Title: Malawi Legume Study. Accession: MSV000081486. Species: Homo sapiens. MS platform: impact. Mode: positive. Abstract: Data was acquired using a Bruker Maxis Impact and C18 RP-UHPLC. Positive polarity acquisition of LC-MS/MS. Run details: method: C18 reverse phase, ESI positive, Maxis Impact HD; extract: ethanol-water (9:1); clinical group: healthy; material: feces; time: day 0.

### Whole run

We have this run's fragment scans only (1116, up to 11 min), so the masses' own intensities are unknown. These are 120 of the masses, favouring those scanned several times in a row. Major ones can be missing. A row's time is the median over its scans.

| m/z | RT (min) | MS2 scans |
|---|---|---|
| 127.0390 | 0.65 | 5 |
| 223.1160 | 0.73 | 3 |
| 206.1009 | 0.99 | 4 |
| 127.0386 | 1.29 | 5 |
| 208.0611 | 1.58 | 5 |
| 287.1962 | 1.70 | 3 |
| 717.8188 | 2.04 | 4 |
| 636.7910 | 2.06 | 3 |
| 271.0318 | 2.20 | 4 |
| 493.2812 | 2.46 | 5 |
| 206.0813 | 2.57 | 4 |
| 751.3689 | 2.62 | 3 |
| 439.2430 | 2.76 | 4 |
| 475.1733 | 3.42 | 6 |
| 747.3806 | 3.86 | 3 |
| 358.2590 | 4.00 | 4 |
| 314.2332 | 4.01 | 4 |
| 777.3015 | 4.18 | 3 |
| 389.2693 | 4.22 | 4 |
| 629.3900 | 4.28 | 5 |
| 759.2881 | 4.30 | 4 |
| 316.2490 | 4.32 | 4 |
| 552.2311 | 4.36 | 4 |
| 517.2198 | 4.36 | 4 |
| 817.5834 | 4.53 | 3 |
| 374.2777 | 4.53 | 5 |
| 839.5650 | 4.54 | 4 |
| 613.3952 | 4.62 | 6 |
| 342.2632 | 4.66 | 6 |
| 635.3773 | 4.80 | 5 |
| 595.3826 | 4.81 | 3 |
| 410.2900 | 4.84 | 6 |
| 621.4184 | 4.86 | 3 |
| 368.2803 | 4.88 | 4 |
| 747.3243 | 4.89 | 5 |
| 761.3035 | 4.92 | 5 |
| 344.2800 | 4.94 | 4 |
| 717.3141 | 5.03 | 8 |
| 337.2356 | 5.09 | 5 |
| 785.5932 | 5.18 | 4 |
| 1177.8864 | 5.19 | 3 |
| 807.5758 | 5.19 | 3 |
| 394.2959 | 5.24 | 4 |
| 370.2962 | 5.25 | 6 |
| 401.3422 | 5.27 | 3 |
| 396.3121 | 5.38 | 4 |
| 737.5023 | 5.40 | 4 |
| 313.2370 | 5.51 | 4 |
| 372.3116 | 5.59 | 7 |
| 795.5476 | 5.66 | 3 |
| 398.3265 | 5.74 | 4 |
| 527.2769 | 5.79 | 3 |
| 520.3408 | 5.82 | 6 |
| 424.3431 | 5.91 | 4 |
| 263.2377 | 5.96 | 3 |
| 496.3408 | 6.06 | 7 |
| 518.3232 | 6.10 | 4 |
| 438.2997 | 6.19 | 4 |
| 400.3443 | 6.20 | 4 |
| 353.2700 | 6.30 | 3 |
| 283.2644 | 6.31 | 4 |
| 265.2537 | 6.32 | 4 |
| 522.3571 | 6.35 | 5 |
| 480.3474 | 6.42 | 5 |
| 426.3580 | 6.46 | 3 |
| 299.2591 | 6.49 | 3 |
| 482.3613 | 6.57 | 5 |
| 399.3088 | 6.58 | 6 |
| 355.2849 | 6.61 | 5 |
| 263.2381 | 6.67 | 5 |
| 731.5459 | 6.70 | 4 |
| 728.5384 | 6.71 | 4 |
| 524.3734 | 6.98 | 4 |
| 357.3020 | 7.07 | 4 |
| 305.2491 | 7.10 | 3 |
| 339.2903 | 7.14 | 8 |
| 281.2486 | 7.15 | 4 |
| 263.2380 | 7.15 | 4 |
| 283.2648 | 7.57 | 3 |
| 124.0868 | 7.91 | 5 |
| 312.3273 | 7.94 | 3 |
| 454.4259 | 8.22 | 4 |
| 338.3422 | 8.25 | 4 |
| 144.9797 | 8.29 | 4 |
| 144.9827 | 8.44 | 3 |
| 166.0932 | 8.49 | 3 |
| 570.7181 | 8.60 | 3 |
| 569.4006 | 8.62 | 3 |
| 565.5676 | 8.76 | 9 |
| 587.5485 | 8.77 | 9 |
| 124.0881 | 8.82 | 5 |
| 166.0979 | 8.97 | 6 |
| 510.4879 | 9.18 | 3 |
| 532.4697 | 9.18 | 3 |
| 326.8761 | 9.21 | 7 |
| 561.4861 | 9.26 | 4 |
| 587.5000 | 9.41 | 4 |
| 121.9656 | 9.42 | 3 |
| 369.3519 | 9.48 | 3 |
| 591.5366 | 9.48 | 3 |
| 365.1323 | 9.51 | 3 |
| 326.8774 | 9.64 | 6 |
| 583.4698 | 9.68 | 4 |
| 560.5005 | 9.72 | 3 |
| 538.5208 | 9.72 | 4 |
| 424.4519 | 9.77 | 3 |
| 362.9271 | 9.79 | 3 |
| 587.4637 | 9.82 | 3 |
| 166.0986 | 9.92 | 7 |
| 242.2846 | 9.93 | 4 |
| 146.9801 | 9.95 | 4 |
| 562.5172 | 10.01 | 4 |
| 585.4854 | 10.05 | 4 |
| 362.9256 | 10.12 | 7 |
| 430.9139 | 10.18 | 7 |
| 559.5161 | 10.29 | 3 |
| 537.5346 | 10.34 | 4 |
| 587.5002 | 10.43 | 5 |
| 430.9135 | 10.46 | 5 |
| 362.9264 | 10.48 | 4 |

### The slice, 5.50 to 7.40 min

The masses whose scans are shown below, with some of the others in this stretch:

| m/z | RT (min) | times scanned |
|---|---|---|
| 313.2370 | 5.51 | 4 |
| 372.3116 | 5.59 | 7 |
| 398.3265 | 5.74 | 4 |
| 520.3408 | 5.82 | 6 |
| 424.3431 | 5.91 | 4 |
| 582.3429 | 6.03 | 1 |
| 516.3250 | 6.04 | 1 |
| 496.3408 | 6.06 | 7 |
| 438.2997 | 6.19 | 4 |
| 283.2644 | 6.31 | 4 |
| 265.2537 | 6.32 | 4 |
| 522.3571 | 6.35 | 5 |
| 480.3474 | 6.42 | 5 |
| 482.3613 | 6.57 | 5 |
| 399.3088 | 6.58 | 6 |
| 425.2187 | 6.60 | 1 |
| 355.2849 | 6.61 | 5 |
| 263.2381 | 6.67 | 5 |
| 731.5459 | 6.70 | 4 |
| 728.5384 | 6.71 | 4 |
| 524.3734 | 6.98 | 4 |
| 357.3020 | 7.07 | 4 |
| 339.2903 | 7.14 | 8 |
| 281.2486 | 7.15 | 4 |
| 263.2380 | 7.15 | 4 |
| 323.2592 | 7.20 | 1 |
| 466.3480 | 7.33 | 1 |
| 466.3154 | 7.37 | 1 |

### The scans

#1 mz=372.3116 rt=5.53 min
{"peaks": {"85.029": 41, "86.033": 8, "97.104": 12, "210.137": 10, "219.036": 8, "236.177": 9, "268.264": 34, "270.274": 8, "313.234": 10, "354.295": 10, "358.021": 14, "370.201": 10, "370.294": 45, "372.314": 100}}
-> Low-mass fragments fit 85.029 C4H5O2+. Tentative formulas, best first: C21H42NO4+ 0.14. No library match.

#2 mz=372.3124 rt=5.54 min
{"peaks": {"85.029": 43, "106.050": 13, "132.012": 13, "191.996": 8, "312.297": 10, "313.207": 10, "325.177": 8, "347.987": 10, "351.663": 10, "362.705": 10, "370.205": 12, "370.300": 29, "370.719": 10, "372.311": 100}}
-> Ion formula probably C21H42NO4+.

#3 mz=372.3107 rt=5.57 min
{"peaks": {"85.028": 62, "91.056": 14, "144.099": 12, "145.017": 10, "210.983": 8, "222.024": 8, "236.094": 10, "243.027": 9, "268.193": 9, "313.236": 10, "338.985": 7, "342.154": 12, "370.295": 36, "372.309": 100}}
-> Ion formula probably C21H42NO4+.

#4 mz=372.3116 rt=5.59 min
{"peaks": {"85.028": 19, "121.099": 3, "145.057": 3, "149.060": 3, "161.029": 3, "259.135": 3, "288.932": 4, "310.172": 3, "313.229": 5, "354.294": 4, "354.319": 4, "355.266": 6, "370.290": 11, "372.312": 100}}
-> Ion formula probably C21H42NO4+.

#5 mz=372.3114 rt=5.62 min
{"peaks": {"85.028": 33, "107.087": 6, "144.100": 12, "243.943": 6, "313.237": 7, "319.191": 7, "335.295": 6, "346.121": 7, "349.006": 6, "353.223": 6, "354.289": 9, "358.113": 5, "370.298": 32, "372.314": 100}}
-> Ion formula probably C21H42NO4+.

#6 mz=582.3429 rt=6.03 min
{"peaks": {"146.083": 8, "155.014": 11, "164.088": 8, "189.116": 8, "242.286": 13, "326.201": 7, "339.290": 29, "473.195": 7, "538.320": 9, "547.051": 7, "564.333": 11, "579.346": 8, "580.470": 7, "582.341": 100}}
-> Ion formula probably C27H53NO10P+. A better scan would help confirm this.

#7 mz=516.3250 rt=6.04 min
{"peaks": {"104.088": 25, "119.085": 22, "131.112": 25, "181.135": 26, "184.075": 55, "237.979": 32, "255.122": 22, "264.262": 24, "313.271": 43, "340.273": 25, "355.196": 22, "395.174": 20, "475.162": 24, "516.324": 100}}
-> Low-mass fragments fit 119.085 C9H11+. Formula: undetermined. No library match.

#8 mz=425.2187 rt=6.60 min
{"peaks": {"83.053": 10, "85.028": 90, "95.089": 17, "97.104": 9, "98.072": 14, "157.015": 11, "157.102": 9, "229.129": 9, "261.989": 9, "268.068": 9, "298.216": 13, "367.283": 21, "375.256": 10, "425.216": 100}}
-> Low-mass fragments fit 157.102 C12H13+. Formula: undetermined. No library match.

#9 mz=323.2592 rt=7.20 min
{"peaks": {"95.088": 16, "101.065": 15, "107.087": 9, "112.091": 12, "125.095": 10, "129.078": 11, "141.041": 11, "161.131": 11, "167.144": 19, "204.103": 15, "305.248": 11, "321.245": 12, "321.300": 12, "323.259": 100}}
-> The ion is C20H35O3+.

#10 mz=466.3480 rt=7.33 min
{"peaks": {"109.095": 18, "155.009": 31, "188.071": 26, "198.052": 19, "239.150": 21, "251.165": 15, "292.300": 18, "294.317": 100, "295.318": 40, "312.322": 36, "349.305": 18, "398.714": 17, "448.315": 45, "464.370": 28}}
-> Formula: undetermined. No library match.

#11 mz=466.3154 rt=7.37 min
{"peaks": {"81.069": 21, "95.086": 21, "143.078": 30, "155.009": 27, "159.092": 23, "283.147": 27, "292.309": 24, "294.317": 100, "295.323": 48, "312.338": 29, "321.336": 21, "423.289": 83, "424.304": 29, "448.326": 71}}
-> Neutral losses: C2H2O to 424.304. Low-mass fragments fit 159.092 C10H11N2+, 95.086 C7H11+. Formula: undetermined. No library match.

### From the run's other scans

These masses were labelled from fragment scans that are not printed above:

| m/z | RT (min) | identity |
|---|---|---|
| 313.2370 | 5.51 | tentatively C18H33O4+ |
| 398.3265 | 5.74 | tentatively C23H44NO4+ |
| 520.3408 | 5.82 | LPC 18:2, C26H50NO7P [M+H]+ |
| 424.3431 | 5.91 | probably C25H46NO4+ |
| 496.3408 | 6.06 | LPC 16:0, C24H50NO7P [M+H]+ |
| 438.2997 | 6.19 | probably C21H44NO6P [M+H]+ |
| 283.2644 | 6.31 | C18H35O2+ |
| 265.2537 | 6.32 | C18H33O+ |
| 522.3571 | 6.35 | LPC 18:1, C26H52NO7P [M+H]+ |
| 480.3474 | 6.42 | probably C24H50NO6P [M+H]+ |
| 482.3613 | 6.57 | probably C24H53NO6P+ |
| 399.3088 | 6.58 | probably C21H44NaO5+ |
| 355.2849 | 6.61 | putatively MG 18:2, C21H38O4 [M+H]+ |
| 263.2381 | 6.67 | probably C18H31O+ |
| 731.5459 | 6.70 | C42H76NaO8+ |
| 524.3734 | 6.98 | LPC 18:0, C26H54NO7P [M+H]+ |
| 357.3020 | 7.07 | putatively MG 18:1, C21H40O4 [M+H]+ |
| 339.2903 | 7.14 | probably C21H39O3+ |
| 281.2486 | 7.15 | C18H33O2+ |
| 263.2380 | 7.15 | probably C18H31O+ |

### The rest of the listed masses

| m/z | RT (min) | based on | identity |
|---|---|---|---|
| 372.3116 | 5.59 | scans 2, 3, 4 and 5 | tentatively C21H42NO4+ |
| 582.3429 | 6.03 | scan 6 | tentatively C27H53NO10P+ |
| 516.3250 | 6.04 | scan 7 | no label |
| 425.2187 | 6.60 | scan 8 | no label |
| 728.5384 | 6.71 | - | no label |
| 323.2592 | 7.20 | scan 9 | probably C20H35O3+ |
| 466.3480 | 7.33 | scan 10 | no label |
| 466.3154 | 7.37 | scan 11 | no label |